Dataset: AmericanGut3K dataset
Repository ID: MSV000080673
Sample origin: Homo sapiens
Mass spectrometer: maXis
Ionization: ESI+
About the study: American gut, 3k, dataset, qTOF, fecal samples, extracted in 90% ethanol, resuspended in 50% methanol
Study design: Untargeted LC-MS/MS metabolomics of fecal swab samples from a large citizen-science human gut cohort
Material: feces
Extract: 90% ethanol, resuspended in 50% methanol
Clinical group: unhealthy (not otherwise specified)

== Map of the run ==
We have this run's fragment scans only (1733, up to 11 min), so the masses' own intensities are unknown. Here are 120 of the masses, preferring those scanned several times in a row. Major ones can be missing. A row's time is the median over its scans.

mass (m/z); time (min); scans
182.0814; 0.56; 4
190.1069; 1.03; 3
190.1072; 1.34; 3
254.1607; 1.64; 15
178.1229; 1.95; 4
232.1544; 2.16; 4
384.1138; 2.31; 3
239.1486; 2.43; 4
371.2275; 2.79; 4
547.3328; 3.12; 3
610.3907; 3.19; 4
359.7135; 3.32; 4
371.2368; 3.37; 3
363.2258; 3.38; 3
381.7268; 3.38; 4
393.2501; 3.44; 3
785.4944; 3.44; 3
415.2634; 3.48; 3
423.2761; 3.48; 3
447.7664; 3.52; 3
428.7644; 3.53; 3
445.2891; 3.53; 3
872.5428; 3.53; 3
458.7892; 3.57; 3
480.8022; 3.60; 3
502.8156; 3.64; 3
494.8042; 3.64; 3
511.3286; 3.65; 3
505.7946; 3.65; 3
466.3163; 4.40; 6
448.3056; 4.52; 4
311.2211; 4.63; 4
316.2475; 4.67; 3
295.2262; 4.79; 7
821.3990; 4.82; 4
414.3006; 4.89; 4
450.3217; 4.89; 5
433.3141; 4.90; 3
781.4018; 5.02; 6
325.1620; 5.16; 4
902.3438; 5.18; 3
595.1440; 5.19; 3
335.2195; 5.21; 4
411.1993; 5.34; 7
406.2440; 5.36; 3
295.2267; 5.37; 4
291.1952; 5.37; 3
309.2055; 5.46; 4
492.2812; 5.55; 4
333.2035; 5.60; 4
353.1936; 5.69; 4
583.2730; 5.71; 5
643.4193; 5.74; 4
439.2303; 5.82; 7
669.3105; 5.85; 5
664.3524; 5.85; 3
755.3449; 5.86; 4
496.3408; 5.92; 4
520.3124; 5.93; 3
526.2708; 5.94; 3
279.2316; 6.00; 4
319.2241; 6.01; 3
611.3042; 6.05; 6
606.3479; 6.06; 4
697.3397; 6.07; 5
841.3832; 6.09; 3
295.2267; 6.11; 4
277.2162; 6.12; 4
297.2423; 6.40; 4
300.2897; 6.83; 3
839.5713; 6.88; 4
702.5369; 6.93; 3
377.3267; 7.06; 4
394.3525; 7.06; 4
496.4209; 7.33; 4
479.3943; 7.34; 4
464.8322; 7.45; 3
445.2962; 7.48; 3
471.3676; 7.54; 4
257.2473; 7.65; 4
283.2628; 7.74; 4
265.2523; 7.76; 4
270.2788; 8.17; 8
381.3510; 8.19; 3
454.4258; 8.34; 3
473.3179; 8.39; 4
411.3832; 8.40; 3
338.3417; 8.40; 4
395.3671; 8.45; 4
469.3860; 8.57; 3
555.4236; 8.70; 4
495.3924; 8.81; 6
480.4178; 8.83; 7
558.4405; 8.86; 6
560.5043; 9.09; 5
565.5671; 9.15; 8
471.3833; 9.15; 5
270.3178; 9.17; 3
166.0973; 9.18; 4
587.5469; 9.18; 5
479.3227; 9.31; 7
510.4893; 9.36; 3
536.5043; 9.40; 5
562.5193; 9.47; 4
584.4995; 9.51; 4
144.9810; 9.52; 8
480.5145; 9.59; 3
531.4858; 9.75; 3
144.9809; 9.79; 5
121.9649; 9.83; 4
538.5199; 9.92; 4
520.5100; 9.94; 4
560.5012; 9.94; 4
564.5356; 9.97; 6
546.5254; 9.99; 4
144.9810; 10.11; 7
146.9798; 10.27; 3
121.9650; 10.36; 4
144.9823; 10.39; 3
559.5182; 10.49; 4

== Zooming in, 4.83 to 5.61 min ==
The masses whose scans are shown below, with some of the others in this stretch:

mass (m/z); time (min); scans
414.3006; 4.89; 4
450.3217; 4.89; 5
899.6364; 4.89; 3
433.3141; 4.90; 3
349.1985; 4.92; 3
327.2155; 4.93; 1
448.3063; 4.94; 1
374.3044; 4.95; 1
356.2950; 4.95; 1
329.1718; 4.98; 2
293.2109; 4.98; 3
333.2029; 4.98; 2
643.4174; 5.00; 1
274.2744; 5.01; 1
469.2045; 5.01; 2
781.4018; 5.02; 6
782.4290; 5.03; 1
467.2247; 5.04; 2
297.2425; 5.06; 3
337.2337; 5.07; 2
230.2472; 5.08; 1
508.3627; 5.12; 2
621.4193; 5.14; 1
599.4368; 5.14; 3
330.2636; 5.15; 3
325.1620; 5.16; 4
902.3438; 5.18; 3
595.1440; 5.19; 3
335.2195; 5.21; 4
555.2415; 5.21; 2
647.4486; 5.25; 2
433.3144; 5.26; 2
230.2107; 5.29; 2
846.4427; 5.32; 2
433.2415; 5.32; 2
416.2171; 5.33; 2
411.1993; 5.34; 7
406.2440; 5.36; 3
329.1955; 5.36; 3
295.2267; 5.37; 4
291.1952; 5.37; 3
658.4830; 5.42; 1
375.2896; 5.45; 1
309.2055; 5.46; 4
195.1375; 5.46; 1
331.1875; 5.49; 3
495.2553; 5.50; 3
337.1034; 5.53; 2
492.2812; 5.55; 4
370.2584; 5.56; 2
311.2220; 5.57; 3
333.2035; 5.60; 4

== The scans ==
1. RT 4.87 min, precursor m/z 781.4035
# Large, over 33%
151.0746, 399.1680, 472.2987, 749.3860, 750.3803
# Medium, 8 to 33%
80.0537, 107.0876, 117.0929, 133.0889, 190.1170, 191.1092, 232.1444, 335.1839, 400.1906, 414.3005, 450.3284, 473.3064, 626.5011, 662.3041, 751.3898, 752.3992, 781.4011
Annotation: [M+H]+ of C41H56N4O11; best candidate, uncertain: 25-O-Desacetyl rifabutin, COC1C=COC2(C)Oc3c(C)c(O)c4c(O)c(c(C=NN5CCN(C)CC5)c(O)c4c3C2=O)NC(=O)C(C)=CC=CC(C)C(O)C(C)C(O)C(C)C(O)C1C. This scan alone may not settle the call. (p = 0.56).
Ranked candidates for C41H56N4O11 [M+H]+:
- 25-O-Desacetyl rifabutin, COC1C=COC2(C)Oc3c(C)c(O)c4c(O)c(c(C=NN5CCN(C)CC5)c(O)c4c3C2=O)NC(=O)C(C)=CC=CC(C)C(O)C(C)C(O)C(C)C(O)C1C: 0.56
- something else: 0.44
Peak formulas, by exact mass:
- m/z 781.4011 C41H57N4O11+ precursor
- m/z 752.3992 C40H56N4O10+•
- m/z 751.3898 C40H55N4O10+ loss of CH2O
- m/z 750.3803 C40H54N4O10+•
- m/z 662.3041 C36H44N3O9+ loss of C5H13NO2
- m/z 472.2987 C23H42N3O7+
- m/z 232.1444 C13H18N3O+
- m/z 190.1170 C7H16N3O3+
- m/z 151.0746 C9H11O2+

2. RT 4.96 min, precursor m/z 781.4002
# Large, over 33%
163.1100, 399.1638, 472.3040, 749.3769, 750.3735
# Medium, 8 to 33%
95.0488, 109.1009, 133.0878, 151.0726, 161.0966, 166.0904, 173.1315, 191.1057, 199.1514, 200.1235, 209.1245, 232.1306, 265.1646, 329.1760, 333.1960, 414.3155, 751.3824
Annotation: [M+H]+ of C41H56N4O11; best candidate, uncertain: 25-O-Desacetyl rifabutin, COC1C=COC2(C)Oc3c(C)c(O)c4c(O)c(c(C=NN5CCN(C)CC5)c(O)c4c3C2=O)NC(=O)C(C)=CC=CC(C)C(O)C(C)C(O)C(C)C(O)C1C. This scan alone may not settle the call. (p = 0.56).
Ranked candidates for C41H56N4O11 [M+H]+:
- 25-O-Desacetyl rifabutin, COC1C=COC2(C)Oc3c(C)c(O)c4c(O)c(c(C=NN5CCN(C)CC5)c(O)c4c3C2=O)NC(=O)C(C)=CC=CC(C)C(O)C(C)C(O)C(C)C(O)C1C: 0.56
- something else: 0.44
Peak formulas, by exact mass:
- m/z 749.3769 C40H53N4O10+ loss of CH4O
- m/z 472.3040 C28H42NO5+
- m/z 414.3155 C30H40N+
- m/z 333.1960 C22H25N2O+
- m/z 191.1057 C12H15O2+
- m/z 173.1315 C13H17+
- m/z 151.0726 C7H9N3O+•
- m/z 109.1009 C8H13+
- m/z 95.0488 C6H7O+

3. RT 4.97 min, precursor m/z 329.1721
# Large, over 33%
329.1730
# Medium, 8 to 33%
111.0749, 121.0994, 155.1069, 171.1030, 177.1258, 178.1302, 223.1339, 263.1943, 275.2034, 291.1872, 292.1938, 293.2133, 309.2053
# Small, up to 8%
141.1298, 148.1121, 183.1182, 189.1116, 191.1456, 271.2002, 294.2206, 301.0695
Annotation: Ion formula probably C18H26NaO4+. This ion alone may not settle the call.

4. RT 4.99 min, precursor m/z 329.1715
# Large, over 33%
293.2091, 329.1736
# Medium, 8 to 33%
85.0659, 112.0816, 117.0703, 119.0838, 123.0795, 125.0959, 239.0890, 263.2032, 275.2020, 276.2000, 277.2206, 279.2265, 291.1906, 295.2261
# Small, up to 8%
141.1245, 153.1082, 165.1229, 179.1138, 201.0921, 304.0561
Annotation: Low-mass fragments fit 125.0959 C8H13O+, 117.0703 C9H9+.

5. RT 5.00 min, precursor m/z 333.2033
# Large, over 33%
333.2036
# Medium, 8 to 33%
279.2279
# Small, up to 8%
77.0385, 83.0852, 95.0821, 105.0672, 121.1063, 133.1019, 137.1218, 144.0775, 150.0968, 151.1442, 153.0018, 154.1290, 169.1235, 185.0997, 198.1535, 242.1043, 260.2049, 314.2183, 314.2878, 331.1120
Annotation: Ion formula probably C18H30NaO4+. This ion alone may not settle the call.

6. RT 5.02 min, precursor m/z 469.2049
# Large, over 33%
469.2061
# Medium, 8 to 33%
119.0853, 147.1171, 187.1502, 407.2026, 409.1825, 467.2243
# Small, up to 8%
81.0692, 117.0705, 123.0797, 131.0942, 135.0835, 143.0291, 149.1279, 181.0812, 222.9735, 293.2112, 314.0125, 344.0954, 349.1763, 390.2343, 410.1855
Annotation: Neutral losses: C2H4O2 to 409.1825. Low-mass fragments fit 149.1279 C6H17N2O2+, 147.1171 C11H15+, 119.0853 C9H11+, 81.0692 C6H9+.

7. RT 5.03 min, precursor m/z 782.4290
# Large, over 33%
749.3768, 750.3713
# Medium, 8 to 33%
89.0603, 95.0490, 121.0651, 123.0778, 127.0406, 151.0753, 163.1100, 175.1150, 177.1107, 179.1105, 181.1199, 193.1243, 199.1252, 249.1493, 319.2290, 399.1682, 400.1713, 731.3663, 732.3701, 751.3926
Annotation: Low-mass fragments fit 151.0753 C9H11O2+, 121.0651 C8H9O+, 95.0490 C6H7O+, 89.0603 C4H9O2+.

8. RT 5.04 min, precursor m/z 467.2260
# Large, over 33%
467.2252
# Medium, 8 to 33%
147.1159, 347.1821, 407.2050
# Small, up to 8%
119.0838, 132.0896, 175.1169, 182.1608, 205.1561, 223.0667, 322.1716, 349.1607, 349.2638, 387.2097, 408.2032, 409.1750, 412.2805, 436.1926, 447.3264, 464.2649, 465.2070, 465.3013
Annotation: Ion formula probably C22H36NaO9+. This scan alone may not settle the call.

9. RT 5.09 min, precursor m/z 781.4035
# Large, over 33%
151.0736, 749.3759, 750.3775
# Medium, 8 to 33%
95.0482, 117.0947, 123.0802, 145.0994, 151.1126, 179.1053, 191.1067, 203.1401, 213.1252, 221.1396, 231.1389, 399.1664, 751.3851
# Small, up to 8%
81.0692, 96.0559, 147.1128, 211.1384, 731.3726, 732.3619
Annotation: [M+H]+ of C41H56N4O11; best candidate, uncertain: 25-O-Desacetyl rifabutin, COC1C=COC2(C)Oc3c(C)c(O)c4c(O)c(c(C=NN5CCN(C)CC5)c(O)c4c3C2=O)NC(=O)C(C)=CC=CC(C)C(O)C(C)C(O)C(C)C(O)C1C. (p = 0.62).
Ranked candidates for C41H56N4O11 [M+H]+:
- 25-O-Desacetyl rifabutin, COC1C=COC2(C)Oc3c(C)c(O)c4c(O)c(c(C=NN5CCN(C)CC5)c(O)c4c3C2=O)NC(=O)C(C)=CC=CC(C)C(O)C(C)C(O)C(C)C(O)C1C: 0.62
- something else: 0.38
Peak formulas, by exact mass:
- m/z 751.3851 C40H55N4O10+ loss of CH2O
- m/z 749.3759 C40H53N4O10+ loss of CH4O
- m/z 211.1384 C6H19N4O4+
- m/z 191.1067 C12H15O2+
- m/z 179.1053 C11H15O2+
- m/z 151.0736 C7H9N3O+•
- m/z 147.1128 C6H15N2O2+
- m/z 123.0802 C8H11O+
- m/z 96.0559 C4H6N3+
- m/z 95.0482 C6H7O+
- m/z 81.0692 C6H9+

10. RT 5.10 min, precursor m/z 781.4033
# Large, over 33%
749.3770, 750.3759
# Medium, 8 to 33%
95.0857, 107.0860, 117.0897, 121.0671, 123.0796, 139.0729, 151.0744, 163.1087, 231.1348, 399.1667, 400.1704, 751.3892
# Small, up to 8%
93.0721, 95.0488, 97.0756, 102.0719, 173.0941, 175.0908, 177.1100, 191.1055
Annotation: Ion formula probably C41H57N4O11+. (p = 0.86).
Peak formulas, by exact mass:
- m/z 751.3892 C40H55N4O10+ loss of CH2O
- m/z 750.3759 C40H54N4O10+•
- m/z 400.1704 C17H26N3O8+
- m/z 191.1055 C12H15O2+
- m/z 163.1087 C9H13N3+•
- m/z 151.0744 C9H11O2+
- m/z 123.0796 C8H11O+
- m/z 117.0897 C6H13O2+
- m/z 107.0860 C8H11+
- m/z 97.0756 C5H9N2+
- m/z 95.0857 C7H11+
- m/z 95.0488 C6H7O+

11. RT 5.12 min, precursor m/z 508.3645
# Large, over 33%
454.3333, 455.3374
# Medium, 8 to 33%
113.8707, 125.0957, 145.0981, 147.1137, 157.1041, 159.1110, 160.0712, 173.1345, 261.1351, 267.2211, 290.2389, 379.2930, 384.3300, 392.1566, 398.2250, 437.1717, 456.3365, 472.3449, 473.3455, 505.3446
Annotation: Ion formula probably C29H50NO6+.

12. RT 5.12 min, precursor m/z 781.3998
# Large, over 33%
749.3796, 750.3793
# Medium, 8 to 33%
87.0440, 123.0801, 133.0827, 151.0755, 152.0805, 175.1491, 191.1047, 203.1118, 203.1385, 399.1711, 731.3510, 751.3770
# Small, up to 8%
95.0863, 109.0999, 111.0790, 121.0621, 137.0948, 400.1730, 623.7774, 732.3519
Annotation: Ion formula probably C41H57N4O11+. This scan alone may not settle the call.

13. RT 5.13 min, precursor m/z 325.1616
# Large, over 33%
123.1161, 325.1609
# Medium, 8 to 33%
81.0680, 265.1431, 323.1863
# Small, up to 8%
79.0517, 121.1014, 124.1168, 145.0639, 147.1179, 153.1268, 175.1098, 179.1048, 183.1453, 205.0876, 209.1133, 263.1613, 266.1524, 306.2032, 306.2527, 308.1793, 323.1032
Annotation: Ion formula probably C15H26NaO6+. (p = 0.84).
Peak formulas, by exact mass:
- m/z 325.1609 C15H26NaO6+ precursor
- m/z 265.1431 C15H21O4+
- m/z 263.1613 C14H24NaO3+ loss of CH2O3
- m/z 209.1133 C10H18NaO3+ loss of C5H8O3
- m/z 179.1048 C11H15O2+
- m/z 153.1268 C10H17O+ loss of C5H9NaO5
- m/z 145.0639 C10H9O+
- m/z 123.1161 C9H15+
- m/z 121.1014 C9H13+

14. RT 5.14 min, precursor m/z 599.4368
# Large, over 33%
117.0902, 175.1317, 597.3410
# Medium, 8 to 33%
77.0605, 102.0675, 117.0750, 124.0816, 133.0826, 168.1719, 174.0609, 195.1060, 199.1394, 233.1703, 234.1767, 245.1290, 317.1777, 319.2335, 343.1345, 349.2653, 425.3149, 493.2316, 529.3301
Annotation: Ion formula C30H63O11+; adduct and structure open. This scan alone may not settle the call.

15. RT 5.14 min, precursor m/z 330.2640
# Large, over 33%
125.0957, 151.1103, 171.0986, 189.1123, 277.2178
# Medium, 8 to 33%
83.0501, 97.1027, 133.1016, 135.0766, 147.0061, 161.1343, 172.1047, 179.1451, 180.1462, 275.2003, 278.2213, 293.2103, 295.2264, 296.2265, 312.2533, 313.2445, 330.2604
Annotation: Ion formula C18H36NO4+; adduct and structure open.

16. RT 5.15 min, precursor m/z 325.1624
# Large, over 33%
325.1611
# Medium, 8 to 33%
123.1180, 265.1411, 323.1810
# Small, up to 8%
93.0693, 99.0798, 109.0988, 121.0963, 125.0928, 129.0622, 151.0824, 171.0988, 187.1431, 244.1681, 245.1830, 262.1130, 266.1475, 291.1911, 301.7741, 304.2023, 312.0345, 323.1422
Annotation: Ion formula probably C15H26NaO6+. This scan alone may not settle the call.

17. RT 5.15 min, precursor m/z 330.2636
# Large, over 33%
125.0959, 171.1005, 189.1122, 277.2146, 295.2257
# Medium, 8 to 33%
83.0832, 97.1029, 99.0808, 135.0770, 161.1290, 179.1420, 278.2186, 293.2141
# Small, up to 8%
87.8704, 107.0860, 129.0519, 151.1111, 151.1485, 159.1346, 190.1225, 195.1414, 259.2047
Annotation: Ion C18H36NO4+, likely [M+NH4]+ of C18H32O4; structure open. (p = 0.90).
Peak formulas, by exact mass:
- m/z 295.2257 C18H31O3+ loss of H2O + NH3
- m/z 277.2146 C18H29O2+ loss of 2 H2O + NH3
- m/z 259.2047 C18H27O+
- m/z 189.1122 C9H17O4+ loss of C9H19N
- m/z 179.1420 C12H19O+
- m/z 171.1005 C9H15O3+ loss of C9H21NO
- m/z 151.1111 C10H15O+
- m/z 125.0959 C8H13O+
- m/z 107.0860 C8H11+
- m/z 99.0808 C6H11O+

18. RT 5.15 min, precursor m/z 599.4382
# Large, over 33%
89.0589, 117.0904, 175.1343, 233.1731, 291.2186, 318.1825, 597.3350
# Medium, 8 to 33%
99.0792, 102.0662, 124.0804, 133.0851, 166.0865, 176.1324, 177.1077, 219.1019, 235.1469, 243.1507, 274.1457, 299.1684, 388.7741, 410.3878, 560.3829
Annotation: [M+H]+ of C30H62O11; best candidate, uncertain: PPG (10), CC(O)COC(C)COC(C)COC(C)COC(C)COC(C)COC(C)COC(C)COC(C)COC(C)CO.

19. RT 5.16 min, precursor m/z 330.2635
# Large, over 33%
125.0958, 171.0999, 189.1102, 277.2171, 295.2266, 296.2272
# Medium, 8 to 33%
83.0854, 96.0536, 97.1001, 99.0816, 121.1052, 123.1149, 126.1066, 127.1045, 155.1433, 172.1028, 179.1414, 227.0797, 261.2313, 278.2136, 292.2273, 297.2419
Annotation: Ion formula C18H36NO4+; adduct and structure open. (p = 0.94).
Peak formulas, by exact mass:
- m/z 295.2266 C18H31O3+ loss of H2O + NH3
- m/z 189.1102 C9H17O4+ loss of C9H19N
- m/z 179.1414 C12H19O+
- m/z 171.0999 C9H15O3+ loss of C9H21NO
- m/z 155.1433 C10H19O+ loss of C8H17NO3
- m/z 125.0958 C8H13O+
- m/z 97.1001 C7H13+
- m/z 83.0854 C6H11+

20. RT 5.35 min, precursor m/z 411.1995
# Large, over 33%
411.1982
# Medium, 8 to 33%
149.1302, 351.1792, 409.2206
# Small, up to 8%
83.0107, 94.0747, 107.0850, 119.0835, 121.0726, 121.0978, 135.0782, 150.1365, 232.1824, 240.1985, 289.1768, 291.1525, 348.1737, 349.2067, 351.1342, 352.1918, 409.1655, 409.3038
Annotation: Ion C19H32NaO8+, likely [M+Na]+ of C19H32O8; structure open. (p = 0.93).
Peak formulas, by exact mass:
- m/z 411.1982 C19H32NaO8+ precursor
- m/z 351.1792 C19H27O6+
- m/z 135.0782 C7H12NaO+
- m/z 107.0850 C8H11+
- m/z 83.0107 C2H4NaO2+

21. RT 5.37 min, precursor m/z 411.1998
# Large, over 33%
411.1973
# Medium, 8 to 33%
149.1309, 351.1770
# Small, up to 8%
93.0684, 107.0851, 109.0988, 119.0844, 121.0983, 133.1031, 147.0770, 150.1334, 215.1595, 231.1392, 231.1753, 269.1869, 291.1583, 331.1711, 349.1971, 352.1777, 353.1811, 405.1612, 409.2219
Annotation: Ion C19H32NaO8+, likely [M+Na]+ of C19H32O8; structure open. (p = 0.95).
Peak formulas, by exact mass:
- m/z 411.1973 C19H32NaO8+ precursor
- m/z 351.1770 C17H28NaO6+ loss of C2H4O2
- m/z 349.1971 C18H30NaO5+ loss of CH2O3
- m/z 331.1711 C14H28NaO7+ loss of C5H4O
- m/z 291.1583 C17H23O4+
- m/z 269.1869 C17H26NaO+ loss of C2H6O7
- m/z 149.1309 C11H17+
- m/z 147.0770 C8H12NaO+
- m/z 119.0844 C9H11+
- m/z 107.0851 C8H11+

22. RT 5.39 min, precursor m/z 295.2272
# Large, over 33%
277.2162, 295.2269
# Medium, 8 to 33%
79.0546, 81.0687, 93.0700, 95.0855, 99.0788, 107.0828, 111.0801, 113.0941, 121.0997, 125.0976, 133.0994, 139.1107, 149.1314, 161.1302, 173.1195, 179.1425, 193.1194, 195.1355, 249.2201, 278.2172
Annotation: Ion formula C18H31O3+; adduct and structure open. (p = 1.00).
Peak formulas, by exact mass:
- m/z 295.2269 C18H31O3+ precursor
- m/z 277.2162 C18H29O2+ loss of H2O
- m/z 249.2201 C17H29O+ loss of CH2O2
- m/z 179.1425 C12H19O+ loss of C6H12O2
- m/z 149.1314 C11H17+ loss of C7H14O3
- m/z 139.1107 C9H15O+ loss of C9H16O2
- m/z 121.0997 C9H13+ loss of C9H18O3
- m/z 111.0801 C7H11O+ loss of C11H20O2
- m/z 95.0855 C7H11+
- m/z 93.0700 C7H9+
- m/z 81.0687 C6H9+
- m/z 79.0546 C6H7+

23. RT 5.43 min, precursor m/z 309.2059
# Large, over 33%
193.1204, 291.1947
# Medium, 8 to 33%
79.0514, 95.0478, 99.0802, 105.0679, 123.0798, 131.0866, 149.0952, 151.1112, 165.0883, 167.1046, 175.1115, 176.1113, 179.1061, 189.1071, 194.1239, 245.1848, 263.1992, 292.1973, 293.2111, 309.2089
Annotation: Ion formula C18H29O4+; adduct and structure open. (p = 0.99).
Peak formulas, by exact mass:
- m/z 291.1947 C18H27O3+ loss of H2O
- m/z 263.1992 C17H27O2+ loss of CH2O2
- m/z 193.1204 C12H17O2+ loss of C6H12O2
- m/z 179.1061 C11H15O2+ loss of C7H14O2
- m/z 175.1115 C12H15O+ loss of C6H14O3
- m/z 151.1112 C10H15O+ loss of C8H14O3
- m/z 149.0952 C10H13O+ loss of C8H16O3
- m/z 123.0798 C8H11O+ loss of C10H18O3
- m/z 99.0802 C6H11O+
- m/z 95.0478 C6H7O+

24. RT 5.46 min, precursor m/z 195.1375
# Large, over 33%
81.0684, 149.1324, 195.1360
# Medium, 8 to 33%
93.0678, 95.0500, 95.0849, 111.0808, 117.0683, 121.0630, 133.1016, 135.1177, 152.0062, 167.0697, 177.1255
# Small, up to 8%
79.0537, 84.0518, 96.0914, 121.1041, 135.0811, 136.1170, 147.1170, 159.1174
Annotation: Ion formula C12H19O2+; adduct and structure open.

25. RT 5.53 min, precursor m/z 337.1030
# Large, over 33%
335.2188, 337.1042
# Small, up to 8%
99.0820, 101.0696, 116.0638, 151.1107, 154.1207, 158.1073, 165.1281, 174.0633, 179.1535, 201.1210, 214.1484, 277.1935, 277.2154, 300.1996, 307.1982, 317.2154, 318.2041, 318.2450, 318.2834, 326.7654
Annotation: Ion formula probably C18H18NaO5+. This ion alone may not settle the call.

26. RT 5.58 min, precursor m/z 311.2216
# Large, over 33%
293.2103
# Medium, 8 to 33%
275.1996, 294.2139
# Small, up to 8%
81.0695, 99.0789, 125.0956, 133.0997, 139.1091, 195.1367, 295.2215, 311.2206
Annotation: Ion formula C18H31O4+; adduct and structure open. (p = 1.00).
Peak formulas, by exact mass:
- m/z 311.2206 C18H31O4+ precursor
- m/z 293.2103 C18H29O3+ loss of H2O
- m/z 275.1996 C18H27O2+ loss of 2 H2O
- m/z 195.1367 C12H19O2+ loss of C6H12O2
- m/z 125.0956 C8H13O+ loss of C10H18O3
- m/z 81.0695 C6H9+

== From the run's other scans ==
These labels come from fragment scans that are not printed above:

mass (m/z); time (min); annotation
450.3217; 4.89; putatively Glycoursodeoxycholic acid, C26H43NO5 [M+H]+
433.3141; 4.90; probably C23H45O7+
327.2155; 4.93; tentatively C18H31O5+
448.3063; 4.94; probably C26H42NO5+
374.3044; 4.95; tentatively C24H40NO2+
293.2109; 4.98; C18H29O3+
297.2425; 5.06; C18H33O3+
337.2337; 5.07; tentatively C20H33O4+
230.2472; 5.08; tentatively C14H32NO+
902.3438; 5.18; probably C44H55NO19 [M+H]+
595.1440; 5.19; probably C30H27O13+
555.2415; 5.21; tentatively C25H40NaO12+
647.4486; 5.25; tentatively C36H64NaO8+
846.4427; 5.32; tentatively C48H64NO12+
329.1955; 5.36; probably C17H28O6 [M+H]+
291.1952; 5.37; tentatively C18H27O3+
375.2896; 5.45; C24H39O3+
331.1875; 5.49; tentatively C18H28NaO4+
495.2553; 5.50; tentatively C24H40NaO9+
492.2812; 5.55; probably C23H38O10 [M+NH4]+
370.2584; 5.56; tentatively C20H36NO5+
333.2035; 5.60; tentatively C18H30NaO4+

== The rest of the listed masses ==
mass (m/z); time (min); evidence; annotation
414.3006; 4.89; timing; probably [M+H-2H2O]+ of the molecule that gives 450.3217 (putatively Glycoursodeoxycholic acid)
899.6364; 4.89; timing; probably [2M+H]+ of the molecule that gives 450.3217 (putatively Glycoursodeoxycholic acid)
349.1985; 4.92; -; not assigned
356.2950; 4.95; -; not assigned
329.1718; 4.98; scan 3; tentatively C18H26NaO4+
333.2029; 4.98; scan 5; tentatively C18H30NaO4+
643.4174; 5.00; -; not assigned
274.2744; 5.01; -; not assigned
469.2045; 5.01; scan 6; not assigned
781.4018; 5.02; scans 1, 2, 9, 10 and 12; tentatively 25-O-Desacetyl rifabutin, C41H56N4O11 [M+H]+
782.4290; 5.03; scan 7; not assigned
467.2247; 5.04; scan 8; tentatively C22H36NaO9+
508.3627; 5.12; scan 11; tentatively C29H50NO6+
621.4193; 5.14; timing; probably [M+Na]+ of the molecule that gives 599.4368 (tentatively PPG (10)), usually a lab contaminant
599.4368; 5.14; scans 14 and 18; tentatively PPG (10), C30H62O11 [M+H]+, usually a lab contaminant
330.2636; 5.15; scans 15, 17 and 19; probably C18H32O4 [M+NH4]+
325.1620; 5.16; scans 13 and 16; tentatively C15H26NaO6+
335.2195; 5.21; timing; probably [M+Na]+ of the molecule that gives 330.2636 (C18H32O4)
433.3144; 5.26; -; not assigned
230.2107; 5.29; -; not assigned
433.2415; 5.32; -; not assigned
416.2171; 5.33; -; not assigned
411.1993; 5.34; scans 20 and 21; probably C19H32O8 [M+Na]+
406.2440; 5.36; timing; probably [M+NH4]+ of the molecule that gives 411.1993 (C19H32O8)
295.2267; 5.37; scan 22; C18H31O3+
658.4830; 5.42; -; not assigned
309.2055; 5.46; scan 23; C18H29O4+
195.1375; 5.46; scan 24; probably C12H19O2+
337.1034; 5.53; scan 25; tentatively C18H18NaO5+
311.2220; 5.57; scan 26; C18H31O4+

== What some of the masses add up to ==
- At 4.89 min, 3 masses probably come from one molecule, putatively Glycoursodeoxycholic acid (C26H43NO5): 450.3217 [M+H]+, 414.3006 [M+H-2H2O]+ and 899.6364 [2M+H]+.
- At 5.14 min, 2 masses probably come from one molecule, tentatively PPG (10) (C30H62O11), usually a lab contaminant: 599.4368 [M+H]+ and 621.4193 [M+Na]+.
- At 5.15 min, 2 masses probably come from one molecule, C18H32O4: 330.2636 [M+NH4]+ and 335.2195 [M+Na]+.
- At 5.34 min, 2 masses probably come from one molecule, C19H32O8: 411.1993 [M+Na]+ and 406.2440 [M+NH4]+.